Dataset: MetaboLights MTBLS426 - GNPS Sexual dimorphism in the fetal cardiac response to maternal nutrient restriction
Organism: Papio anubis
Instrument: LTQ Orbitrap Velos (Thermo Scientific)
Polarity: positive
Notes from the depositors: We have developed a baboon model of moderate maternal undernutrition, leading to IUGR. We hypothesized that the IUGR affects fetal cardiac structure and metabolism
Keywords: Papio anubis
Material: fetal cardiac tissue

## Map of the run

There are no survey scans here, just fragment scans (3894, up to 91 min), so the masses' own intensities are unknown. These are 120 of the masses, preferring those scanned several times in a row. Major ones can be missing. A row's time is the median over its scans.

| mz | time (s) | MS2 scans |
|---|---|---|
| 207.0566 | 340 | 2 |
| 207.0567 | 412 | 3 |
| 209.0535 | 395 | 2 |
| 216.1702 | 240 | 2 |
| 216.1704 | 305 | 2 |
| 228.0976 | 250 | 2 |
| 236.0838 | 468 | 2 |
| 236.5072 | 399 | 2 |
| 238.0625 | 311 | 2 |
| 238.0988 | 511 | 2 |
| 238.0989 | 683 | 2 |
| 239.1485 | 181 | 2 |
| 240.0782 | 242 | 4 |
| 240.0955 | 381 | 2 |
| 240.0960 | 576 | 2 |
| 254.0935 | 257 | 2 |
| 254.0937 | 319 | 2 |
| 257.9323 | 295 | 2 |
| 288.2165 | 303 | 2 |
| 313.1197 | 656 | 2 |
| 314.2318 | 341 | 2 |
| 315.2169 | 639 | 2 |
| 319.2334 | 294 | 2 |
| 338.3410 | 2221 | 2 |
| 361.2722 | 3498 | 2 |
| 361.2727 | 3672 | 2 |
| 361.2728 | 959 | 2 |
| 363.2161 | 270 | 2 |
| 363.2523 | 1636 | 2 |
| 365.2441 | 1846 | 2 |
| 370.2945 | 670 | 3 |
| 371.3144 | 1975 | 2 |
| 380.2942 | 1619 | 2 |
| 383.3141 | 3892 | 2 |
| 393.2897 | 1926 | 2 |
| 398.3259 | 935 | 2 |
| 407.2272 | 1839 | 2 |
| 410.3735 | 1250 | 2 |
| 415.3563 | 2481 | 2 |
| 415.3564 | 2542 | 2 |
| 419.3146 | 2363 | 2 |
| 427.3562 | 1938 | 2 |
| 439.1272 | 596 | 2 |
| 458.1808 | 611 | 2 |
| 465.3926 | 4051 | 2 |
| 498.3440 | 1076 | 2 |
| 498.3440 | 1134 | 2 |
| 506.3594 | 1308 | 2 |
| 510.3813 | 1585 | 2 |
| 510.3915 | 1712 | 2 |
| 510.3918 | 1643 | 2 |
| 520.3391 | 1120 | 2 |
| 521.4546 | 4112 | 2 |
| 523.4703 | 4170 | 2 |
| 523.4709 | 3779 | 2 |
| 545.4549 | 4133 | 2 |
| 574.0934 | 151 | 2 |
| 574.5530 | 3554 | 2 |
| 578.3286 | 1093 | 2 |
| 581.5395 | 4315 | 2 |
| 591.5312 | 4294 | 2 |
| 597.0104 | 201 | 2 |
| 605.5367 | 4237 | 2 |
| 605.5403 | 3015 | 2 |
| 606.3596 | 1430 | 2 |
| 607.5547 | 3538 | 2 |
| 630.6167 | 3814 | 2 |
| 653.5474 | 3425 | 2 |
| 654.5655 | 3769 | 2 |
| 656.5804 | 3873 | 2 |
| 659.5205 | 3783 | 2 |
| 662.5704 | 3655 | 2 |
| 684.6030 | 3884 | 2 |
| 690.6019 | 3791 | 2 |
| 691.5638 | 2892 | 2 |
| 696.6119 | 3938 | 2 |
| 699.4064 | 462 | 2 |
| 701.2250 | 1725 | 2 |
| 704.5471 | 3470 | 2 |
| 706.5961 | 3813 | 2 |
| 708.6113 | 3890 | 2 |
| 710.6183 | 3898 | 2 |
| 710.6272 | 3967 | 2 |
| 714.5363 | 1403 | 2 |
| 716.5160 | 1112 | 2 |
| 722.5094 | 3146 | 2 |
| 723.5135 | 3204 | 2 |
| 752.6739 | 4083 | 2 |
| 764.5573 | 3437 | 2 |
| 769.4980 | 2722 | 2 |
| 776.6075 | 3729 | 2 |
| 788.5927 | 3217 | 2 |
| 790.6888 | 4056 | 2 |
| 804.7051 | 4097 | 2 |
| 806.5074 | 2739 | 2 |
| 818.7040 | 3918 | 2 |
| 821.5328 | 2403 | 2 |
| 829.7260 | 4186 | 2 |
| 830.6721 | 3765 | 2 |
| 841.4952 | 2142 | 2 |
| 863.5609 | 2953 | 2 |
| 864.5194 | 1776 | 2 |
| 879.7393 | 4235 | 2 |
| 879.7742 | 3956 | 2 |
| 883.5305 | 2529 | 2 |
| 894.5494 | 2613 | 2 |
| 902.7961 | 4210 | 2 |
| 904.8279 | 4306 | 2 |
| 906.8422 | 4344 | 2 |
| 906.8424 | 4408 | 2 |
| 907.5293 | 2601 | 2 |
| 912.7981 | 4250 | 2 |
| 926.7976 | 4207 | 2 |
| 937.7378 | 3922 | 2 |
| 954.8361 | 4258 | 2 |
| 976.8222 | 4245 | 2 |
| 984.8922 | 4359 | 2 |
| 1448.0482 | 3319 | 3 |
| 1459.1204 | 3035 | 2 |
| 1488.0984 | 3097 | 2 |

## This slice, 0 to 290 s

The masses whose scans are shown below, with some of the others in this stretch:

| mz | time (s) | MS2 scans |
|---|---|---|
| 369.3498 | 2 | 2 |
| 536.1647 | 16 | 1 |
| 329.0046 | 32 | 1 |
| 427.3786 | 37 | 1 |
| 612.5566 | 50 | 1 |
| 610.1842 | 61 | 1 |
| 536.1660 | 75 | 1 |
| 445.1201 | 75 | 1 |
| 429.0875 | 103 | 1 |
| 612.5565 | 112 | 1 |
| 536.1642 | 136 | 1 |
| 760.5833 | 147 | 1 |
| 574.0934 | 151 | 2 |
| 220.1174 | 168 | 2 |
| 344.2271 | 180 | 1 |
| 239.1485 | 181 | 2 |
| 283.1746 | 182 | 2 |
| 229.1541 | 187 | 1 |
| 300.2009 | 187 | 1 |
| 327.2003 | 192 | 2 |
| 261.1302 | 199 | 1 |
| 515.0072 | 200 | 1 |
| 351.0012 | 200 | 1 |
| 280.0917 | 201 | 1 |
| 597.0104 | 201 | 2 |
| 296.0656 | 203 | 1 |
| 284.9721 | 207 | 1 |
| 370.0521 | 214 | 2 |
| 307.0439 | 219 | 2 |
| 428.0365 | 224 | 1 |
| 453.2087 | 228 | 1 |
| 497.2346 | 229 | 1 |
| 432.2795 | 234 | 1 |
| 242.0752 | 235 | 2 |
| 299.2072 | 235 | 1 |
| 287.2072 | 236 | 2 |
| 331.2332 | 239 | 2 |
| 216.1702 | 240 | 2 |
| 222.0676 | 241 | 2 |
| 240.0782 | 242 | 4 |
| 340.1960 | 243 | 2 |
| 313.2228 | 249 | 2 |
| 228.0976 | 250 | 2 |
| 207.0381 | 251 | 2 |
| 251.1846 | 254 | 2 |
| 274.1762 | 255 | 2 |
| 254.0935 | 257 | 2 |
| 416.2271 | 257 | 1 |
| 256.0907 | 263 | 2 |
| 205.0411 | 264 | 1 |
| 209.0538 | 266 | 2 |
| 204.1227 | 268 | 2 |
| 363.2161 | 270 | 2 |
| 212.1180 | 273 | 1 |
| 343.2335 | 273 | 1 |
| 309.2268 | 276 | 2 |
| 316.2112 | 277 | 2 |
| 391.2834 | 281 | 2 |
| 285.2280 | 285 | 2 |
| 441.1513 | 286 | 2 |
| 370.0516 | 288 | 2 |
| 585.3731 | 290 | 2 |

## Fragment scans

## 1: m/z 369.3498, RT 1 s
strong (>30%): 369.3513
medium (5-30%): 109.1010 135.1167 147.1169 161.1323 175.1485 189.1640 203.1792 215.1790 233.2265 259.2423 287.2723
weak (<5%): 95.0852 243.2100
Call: Ion formula C27H45+; adduct and structure open. Estimated probability 1.00.
Peak formulas, by exact mass:
  369.3513 C27H45+ precursor
  287.2723 C21H35+ (C6H10 lost)
  259.2423 C19H31+
  243.2100 C18H27+
  233.2265 C17H29+
  215.1790 C16H23+
  203.1792 C15H23+
  189.1640 C14H21+
  175.1485 C13H19+
  161.1323 C12H17+
  147.1169 C11H15+
  135.1167 C10H15+
  109.1010 C8H13+
  95.0852 C7H11+

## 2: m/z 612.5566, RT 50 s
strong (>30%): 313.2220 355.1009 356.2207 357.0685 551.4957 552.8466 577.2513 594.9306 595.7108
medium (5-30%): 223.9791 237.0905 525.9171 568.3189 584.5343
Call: Best ion formula, uncertain: C37H74NO5+. A better scan would help confirm this. Some main peaks are unassigned, so the spectrum may be mixed.

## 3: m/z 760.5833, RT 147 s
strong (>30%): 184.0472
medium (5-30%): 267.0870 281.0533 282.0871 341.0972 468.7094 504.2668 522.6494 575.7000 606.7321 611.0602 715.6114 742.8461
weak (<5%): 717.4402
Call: Best ion formula, uncertain: C42H83NO8P+. Some main peaks are unassigned, so the spectrum may be mixed.

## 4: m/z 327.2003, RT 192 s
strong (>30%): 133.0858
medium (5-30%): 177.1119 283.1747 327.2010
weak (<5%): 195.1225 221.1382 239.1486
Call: heptaethylene glycol, OCCOCCOCCOCCOCCOCCOCCO; C14H30O8, [M+H]+. No standard was run. Estimated probability 0.93.
Candidates for C14H30O8 [M+H]+, with the chance of each:
  heptaethylene glycol, OCCOCCOCCOCCOCCOCCOCCO: 0.93
  not listed: 0.07
Peak formulas, by exact mass:
  327.2010 C14H31O8+ precursor
  283.1747 C12H27O7+ (C2H4O lost)
  239.1486 C10H23O6+ from *OCCOCCOCCOCCOCCO
  177.1119 C8H17O4+ from *CCOCCOCCOCCO
  133.0858 C6H13O3+ from *CCOCCOCCO

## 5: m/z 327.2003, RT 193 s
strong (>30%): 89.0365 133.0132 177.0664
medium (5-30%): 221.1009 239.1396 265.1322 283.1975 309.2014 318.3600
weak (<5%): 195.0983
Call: Ion formula C14H31O8+; adduct and structure open. A better scan would help confirm this. Some main peaks are unassigned, so the spectrum may be mixed.

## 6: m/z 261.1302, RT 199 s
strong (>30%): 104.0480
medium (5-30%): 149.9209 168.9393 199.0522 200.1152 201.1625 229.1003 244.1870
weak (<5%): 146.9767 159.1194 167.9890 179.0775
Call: Ion formula C10H22NaO6+; adduct and structure open. Another ion of the same compound would help confirm this.

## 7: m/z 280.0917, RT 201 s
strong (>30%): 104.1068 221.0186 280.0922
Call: [M+Na]+ of C8H20NO6P, probably Glycero-3-phosphocholine, C[N+](C)(C)CCOP(=O)([O-])OCC(O)CO. Estimated probability 0.78.
Candidates for C8H20NO6P [M+Na]+, with the chance of each:
  Glycero-3-phosphocholine, C[N+](C)(C)CCOP(=O)([O-])OCC(O)CO: 0.78
  not listed: 0.22
Peak formulas, by exact mass:
  280.0922 C8H20NNaO6P+ precursor
  221.0186 C5H11NaO6P+ from *CCOP(=O)([O-])OCC(O)CO
  104.1068 C5H14NO+ choline

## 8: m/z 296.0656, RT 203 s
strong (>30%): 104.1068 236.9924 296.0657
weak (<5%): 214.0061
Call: Elutes with scan 7, and together they fit one molecule, C8H20NO6P, as [M+Na]+ there and [M+K]+ here. Without that clue: Best ion formula, uncertain: C12H16ClNNaO4+. Estimated probability 0.52.
Peak formulas, by exact mass:
  296.0657 C12H16ClNNaO4+ precursor
  236.9924 C9H7ClNaO4+ (C3H9N lost)
  104.1068 C5H14NO+

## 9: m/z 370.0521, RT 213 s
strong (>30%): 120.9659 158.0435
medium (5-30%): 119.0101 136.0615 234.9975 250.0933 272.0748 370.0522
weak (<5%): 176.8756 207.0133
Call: Neutral formula C10H14N5O7P ([M+Na]+); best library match adenosine 5'-monophosphate, SMILES c12ncn(C3OC(COP(=O)(O)O)C(O)C3O)c1ncnc2N.
Peak formulas, by exact mass:
  370.0522 C10H14N5NaO7P+ precursor
  158.0435 C5H5N5Na+
  136.0615 C5H6N5+ protonated adenine
  119.0101 C5H4NaO2+

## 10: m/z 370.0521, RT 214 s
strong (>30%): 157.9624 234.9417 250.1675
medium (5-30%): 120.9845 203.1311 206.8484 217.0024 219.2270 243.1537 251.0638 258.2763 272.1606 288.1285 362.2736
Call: Ion formula C10H14N5NaO7P+; adduct and structure open. A better scan would help confirm this.

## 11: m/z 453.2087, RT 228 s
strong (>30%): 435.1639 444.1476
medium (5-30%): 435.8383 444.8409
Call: Best ion formula, uncertain: C18H38KO10+. Another ion of the same compound would help confirm this. Some main peaks are unassigned, so the spectrum may be mixed.

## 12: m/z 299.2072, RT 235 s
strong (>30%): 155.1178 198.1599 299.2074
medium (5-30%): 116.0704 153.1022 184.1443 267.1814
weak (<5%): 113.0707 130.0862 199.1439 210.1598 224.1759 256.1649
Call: Formula C14H26N4O3 ([M+H]+), rings plus double bonds: 4. No structure assigned.
Peak formulas, by exact mass:
  299.2074 C14H27N4O3+ precursor
  267.1814 C13H23N4O2+ (CH4O lost)
  256.1649 C12H22N3O3+ (C2H5N lost)
  210.1598 C11H20N3O+ (C3H7NO2 lost)
  199.1439 C10H19N2O2+
  198.1599 C10H20N3O+
  184.1443 C9H18N3O+
  155.1178 C8H15N2O+
  153.1022 C8H13N2O+
  130.0862 C6H12NO2+
  116.0704 C5H10NO2+
  113.0707 C5H9N2O+

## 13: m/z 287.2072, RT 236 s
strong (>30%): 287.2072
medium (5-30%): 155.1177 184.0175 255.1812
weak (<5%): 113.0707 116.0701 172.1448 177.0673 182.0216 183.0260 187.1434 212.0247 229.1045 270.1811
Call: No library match. No confident formula. Precursor loses CH4O to 255.1812. Fragments with one fitting formula: 155.1177 C8H15N2O+, 116.0701 C5H10NO2+, 113.0707 C5H9N2O+.

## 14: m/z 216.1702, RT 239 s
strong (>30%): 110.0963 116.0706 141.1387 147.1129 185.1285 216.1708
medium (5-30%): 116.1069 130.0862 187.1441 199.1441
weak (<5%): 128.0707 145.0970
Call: Likely formula C10H21N3O2 ([M+H]+, ion C10H22N3O2+). Estimated probability 0.82. Class: Carboxylic acids and derivatives.
Peak formulas, by exact mass:
  216.1708 C10H22N3O2+ precursor
  199.1441 C10H19N2O2+ (NH3 lost)
  187.1441 C9H19N2O2+ (CH3N lost)
  185.1285 C9H17N2O2+ (CH5N lost)
  147.1129 C6H15N2O2+ (C4H7N lost)
  141.1387 C8H17N2+ (C2H5NO2 lost)
  130.0862 C6H12NO2+ (C4H10N2 lost)
  116.1069 C6H14NO+
  116.0706 C5H10NO2+
  110.0963 C7H12N+

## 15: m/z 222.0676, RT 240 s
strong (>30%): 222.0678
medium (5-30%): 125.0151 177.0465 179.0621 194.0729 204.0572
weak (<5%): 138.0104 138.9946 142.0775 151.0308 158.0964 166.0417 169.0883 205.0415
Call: Ion formula C12H13ClNO+; adduct and structure open. Estimated probability 0.98.
Peak formulas, by exact mass:
  222.0678 C12H13ClNO+ precursor
  205.0415 C12H10ClO+ (NH3 lost)
  204.0572 C12H11ClN+ (H2O lost)
  194.0729 C11H13ClN+ (CO lost)
  179.0621 C11H12Cl+ (HNCO lost)
  177.0465 C11H10Cl+ (CH3NO lost)
  166.0417 C9H9ClN+ (C3H4O lost)
  158.0964 C11H12N+ (CHClO lost)
  138.0104 C7H5ClN+ (C5H8O lost)
  125.0151 C7H6Cl+ (C5H7NO lost)

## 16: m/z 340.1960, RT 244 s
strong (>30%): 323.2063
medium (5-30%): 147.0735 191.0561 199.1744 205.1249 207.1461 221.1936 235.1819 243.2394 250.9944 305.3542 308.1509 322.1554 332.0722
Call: Ion formula C14H30NO8+; adduct and structure open. A better scan would help confirm this. Some main peaks are unassigned, so the spectrum may be mixed.

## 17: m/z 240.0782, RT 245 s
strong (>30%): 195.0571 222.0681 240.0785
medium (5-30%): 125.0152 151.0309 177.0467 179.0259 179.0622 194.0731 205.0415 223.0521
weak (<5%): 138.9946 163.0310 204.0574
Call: Likely formula C12H14ClNO2 ([M+H]+, ion C12H15ClNO2+). Estimated probability 0.99.
Candidates for C12H14ClNO2 [M+H]+, with the chance of each:
  Hydroxynorketamine, NC1(c2ccccc2Cl)CCCC(O)C1=O: 0.50
  2-amino-2-(2-chlorophenyl)-5-hydroxycyclohexan-1-one, NC1(c2ccccc2Cl)CCC(O)CC1=O: 0.05
  not listed: 0.45
Peak formulas, by exact mass:
  240.0785 C12H15ClNO2+ precursor
  223.0521 C12H12ClO2+ (NH3 lost)
  222.0681 C12H13ClNO+ (H2O lost)
  205.0415 C12H10ClO+ (H2O + NH3 lost)
  204.0574 C12H11ClN+ (2 H2O lost)
  195.0571 C11H12ClO+ (CH3NO lost)
  194.0731 C11H13ClN+ (CH2O2 lost)
  179.0622 C11H12Cl+ (CH3NO2 lost)
  179.0259 C10H8ClO+ (C2H7NO lost)
  177.0467 C11H10Cl+ (CH5NO2 lost)
  163.0310 C10H8Cl+ (C2H7NO2 lost)
  151.0309 C9H8Cl+ (C3H7NO2 lost)
  138.9946 C7H4ClO+
  125.0152 C7H6Cl+

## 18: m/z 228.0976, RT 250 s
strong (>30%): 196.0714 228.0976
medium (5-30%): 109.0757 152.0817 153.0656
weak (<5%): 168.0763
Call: [M+H]+ of C9H13N3O4; best candidate, uncertain: COC(=O)NC(Cc1cncn1C)C(=O)O. Estimated probability 0.61.
Candidates for C9H13N3O4 [M+H]+, with the chance of each:
  COC(=O)NC(Cc1cncn1C)C(=O)O: 0.61
  not listed: 0.39
Peak formulas, by exact mass:
  228.0976 C9H14N3O4+ precursor
  196.0714 C8H10N3O3+ (CH4O lost)
  153.0656 C7H9N2O2+ (C2H5NO2 lost)
  152.0817 C7H10N3O+ (C2H4O3 lost)
  109.0757 C6H9N2+

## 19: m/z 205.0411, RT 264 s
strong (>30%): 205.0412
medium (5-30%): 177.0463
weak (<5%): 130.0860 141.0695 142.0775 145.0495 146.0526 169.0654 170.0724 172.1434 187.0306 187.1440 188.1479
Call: Ion formula C12H10ClO+; adduct and structure open. Estimated probability 0.99.
Candidates for C12H9ClO [M+H]+, with the chance of each:
  Clc1ccccc1C=Cc1ccco1 (in silico): 0.06
  2-[(E)-2-(4-chlorophenyl)ethenyl]furan, Clc1ccc(C=Cc2ccco2)cc1: 0.05
  not listed: 0.89
Peak formulas, by exact mass:
  205.0412 C12H10ClO+ precursor
  187.0306 C12H8Cl+ (H2O lost)
  177.0463 C11H10Cl+ (CO lost)
  170.0724 C12H10O+•
  169.0654 C12H9O+ (HCl lost)
  142.0775 C11H10+•
  141.0695 C11H9+ (CHClO lost)

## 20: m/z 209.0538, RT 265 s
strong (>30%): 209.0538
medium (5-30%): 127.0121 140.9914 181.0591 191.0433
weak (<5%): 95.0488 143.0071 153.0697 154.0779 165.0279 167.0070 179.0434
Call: Level 4: C9H12ClF2O+.
Peak formulas, by exact mass:
  209.0538 C9H12ClF2O+ precursor
  191.0433 C9H10ClF2+ (H2O lost)
  181.0591 C8H12ClF2+ (CO lost)
  179.0434 C8H10ClF2+ (CH2O lost)
  167.0070 C6H6ClF2O+ (C3H6 lost)
  165.0279 C7H8ClF2+ (C2H4O lost)
  143.0071 C4H6ClF2O+ (C5H6 lost)
  140.9914 C4H4ClF2O+ (C5H8 lost)
  127.0121 C4H6ClF2+ (C5H6O lost)
  95.0488 C6H7O+

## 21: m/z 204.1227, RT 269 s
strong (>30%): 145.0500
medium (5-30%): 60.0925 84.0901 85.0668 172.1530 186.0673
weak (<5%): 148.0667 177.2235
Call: Ion formula C9H18NO4+; adduct and structure open. Estimated probability 0.94.
Peak formulas, by exact mass:
  145.0500 C6H9O4+ (C3H9N lost)

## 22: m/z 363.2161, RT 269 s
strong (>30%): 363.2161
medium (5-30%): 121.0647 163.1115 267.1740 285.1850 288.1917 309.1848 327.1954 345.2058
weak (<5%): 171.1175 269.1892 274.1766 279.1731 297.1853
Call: Ion formula C21H31O5+; adduct and structure open. Estimated probability 1.00.
Peak formulas, by exact mass:
  363.2161 C21H31O5+ precursor
  345.2058 C21H29O4+ (H2O lost)
  327.1954 C21H27O3+ (2 H2O lost)
  309.1848 C21H25O2+ (3 H2O lost)
  297.1853 C20H25O2+
  285.1850 C19H25O2+ (C2H6O3 lost)
  279.1731 C20H23O+
  269.1892 C19H25O+ (C2H6O4 lost)
  267.1740 C19H23O+
  171.1175 C13H15+
  163.1115 C11H15O+
  121.0647 C8H9O+

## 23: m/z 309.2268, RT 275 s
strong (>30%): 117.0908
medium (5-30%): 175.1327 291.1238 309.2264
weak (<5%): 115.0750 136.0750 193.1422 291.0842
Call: Likely formula C15H32O6 ([M+H]+, ion C15H33O6+). Estimated probability 0.98.
Candidates for C15H32O6 [M+H]+, with the chance of each:
  PPG (5), CC(O)COC(C)COC(C)COC(C)COC(C)CO: 0.20
  OCCCOCCCOCCCOCCCOCCCO: 0.10
  CC(O)COCC(C)OC(C)COCC(C)OC(C)CO: 0.08
  CC(O)COC(C)COCC(C)OCC(C)OCC(C)O: 0.05
  CC(O)COCC(C)OCC(C)OCC(C)OCC(C)O (in silico): 0.03
  not listed: 0.54
Peak formulas, by exact mass:
  309.2264 C15H33O6+ precursor
  175.1327 C9H19O3+
  117.0908 C6H13O2+
  115.0750 C6H11O2+

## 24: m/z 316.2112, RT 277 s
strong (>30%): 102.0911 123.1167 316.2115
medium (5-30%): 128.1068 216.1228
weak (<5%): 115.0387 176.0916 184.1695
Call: Likely formula C16H29NO5 ([M+H]+, ion C16H30NO5+). Estimated probability 0.89.
Candidates for C16H29NO5 [M+H]+, with the chance of each:
  COC(=O)CCC(=O)OCCN1C(C)(C)CC(O)CC1(C)C: 0.11
  CC1(C)CC(OC(=O)CCCC(=O)O)CC(C)(C)N1CCO (in silico): 0.03
  COC(=O)CCC(=O)OC1CC(C)(C)N(CCO)C(C)(C)C1 (in silico): 0.03
  not listed: 0.83
Peak formulas, by exact mass:
  316.2115 C16H30NO5+ precursor
  216.1228 C10H18NO4+
  176.0916 C7H14NO4+
  128.1068 C7H14NO+
  123.1167 C9H15+
  115.0387 C5H7O3+
  102.0911 C5H12NO+

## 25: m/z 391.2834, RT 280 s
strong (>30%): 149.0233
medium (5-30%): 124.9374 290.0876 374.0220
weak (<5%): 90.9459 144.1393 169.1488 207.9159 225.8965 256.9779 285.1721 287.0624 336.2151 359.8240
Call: Ion formula C24H39O4+; adduct and structure open. Estimated probability 0.92.
Candidates for C24H38O4 [M+H]+, with the chance of each:
  Diisooctyl phthalate, CC(C)CCCCCOC(=O)c1ccccc1C(=O)OCCCCCC(C)C: 0.06
  Dioctyl Phthalate, CCCCCCCCOC(=O)c1ccccc1C(=O)OCCCCCCCC: 0.06
  Di-n-2-propylpentylphthalate, CCCC(CCC)COC(=O)c1ccccc1C(=O)OCC(CCC)CCC: 0.04
  not listed: 0.84
Peak formulas, by exact mass:
  149.0233 C8H5O3+

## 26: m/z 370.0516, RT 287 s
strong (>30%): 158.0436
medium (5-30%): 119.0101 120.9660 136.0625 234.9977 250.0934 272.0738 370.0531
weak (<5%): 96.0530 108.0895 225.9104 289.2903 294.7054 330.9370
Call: adenosine 5'-monophosphate, C10H14N5O7P, [M+Na]+, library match (level 2). SMILES Nc1ncnc2c1ncn2C1OC(COP(=O)(O)O)C(O)C1O.
Peak formulas, by exact mass:
  370.0531 C10H14N5NaO7P+ precursor
  158.0436 C5H5N5Na+
  119.0101 C5H4NaO2+

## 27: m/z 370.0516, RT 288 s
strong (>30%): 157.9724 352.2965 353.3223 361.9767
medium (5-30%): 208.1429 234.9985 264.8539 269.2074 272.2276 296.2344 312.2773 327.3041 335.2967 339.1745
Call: Ion formula C10H14N5NaO7P+; adduct and structure open. A better scan would help confirm this. Some main peaks are unassigned, so the spectrum may be mixed.

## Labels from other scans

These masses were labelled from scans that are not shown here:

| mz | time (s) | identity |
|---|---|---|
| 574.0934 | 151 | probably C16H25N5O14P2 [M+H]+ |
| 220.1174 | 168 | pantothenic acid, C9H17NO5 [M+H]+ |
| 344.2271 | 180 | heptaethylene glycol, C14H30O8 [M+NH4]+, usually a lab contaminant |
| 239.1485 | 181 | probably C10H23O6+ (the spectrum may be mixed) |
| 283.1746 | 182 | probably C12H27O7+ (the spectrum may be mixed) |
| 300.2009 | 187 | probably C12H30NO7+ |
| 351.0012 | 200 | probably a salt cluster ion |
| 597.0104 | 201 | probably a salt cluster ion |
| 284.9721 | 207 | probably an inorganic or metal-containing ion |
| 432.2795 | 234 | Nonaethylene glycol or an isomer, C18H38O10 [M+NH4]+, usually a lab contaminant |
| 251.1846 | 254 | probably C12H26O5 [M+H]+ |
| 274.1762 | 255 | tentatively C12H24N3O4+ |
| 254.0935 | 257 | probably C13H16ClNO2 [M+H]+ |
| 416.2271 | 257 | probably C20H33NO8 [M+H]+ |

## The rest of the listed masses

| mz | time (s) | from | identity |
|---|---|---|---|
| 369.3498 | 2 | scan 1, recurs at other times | C27H45+ (perhaps background, or a peak's tail) |
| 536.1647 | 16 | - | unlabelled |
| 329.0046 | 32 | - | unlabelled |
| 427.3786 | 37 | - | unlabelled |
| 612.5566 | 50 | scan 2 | tentatively C37H74NO5+ (the spectrum may be mixed) |
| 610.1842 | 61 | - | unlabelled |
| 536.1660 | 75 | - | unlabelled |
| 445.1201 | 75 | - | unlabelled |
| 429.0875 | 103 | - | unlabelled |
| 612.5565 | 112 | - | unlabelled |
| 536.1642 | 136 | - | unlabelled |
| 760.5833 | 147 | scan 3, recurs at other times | tentatively C42H83NO8P+ (the spectrum may be mixed) (perhaps background, or a peak's tail) |
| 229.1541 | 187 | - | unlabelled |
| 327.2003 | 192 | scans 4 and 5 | heptaethylene glycol, C14H30O8 [M+H]+, usually a lab contaminant |
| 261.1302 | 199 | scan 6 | probably C10H22NaO6+ |
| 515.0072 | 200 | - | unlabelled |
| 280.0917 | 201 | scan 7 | likely Glycero-3-phosphocholine, C8H20NO6P [M+Na]+ |
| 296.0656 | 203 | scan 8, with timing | tentatively C12H16ClNNaO4+, though it may just be [M+K]+ of the molecule that gives 280.0917 (likely Glycero-3-phosphocholine) |
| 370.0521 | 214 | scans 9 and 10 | putatively adenosine 5'-monophosphate, C10H14N5O7P [M+Na]+ |
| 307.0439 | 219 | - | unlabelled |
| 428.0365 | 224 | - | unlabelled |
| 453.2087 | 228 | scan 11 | tentatively C18H38KO10+ (the spectrum may be mixed) |
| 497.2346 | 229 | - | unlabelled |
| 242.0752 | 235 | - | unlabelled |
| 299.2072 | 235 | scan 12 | probably C14H26N4O3 [M+H]+ |
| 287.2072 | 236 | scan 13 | unlabelled |
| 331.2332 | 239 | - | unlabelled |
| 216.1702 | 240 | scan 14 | probably C10H21N3O2 [M+H]+ |
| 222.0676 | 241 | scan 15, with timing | probably [M+H-H2O]+ of the molecule that gives 240.0782 (C12H14ClNO2) |
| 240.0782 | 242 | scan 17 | probably C12H14ClNO2 [M+H]+ |
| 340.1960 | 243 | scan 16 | probably C14H30NO8+ (the spectrum may be mixed) |
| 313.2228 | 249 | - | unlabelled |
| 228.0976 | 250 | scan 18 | tentatively COC(=O)NC(Cc1cncn1C)C(=O)O, C9H13N3O4 [M+H]+ |
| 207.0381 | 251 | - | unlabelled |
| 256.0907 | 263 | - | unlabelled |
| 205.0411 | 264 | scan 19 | C12H10ClO+ |
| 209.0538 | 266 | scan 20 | C9H12ClF2O+ |
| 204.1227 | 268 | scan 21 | C9H18NO4+ |
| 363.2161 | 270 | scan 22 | C21H31O5+ |
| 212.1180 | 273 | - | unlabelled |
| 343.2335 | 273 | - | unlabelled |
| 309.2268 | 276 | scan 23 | probably C15H32O6 [M+H]+ |
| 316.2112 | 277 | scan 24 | probably C16H29NO5 [M+H]+ |
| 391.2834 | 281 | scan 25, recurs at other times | C24H39O4+ (perhaps background, or a peak's tail) |
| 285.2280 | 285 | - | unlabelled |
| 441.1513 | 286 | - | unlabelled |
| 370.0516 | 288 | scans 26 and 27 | putatively adenosine 5'-monophosphate, C10H14N5O7P [M+Na]+ |
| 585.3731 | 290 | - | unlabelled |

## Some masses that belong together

- At 242 s, 2 masses probably come from one molecule, C12H14ClNO2: 240.0782 [M+H]+ and 222.0676 [M+H-H2O]+.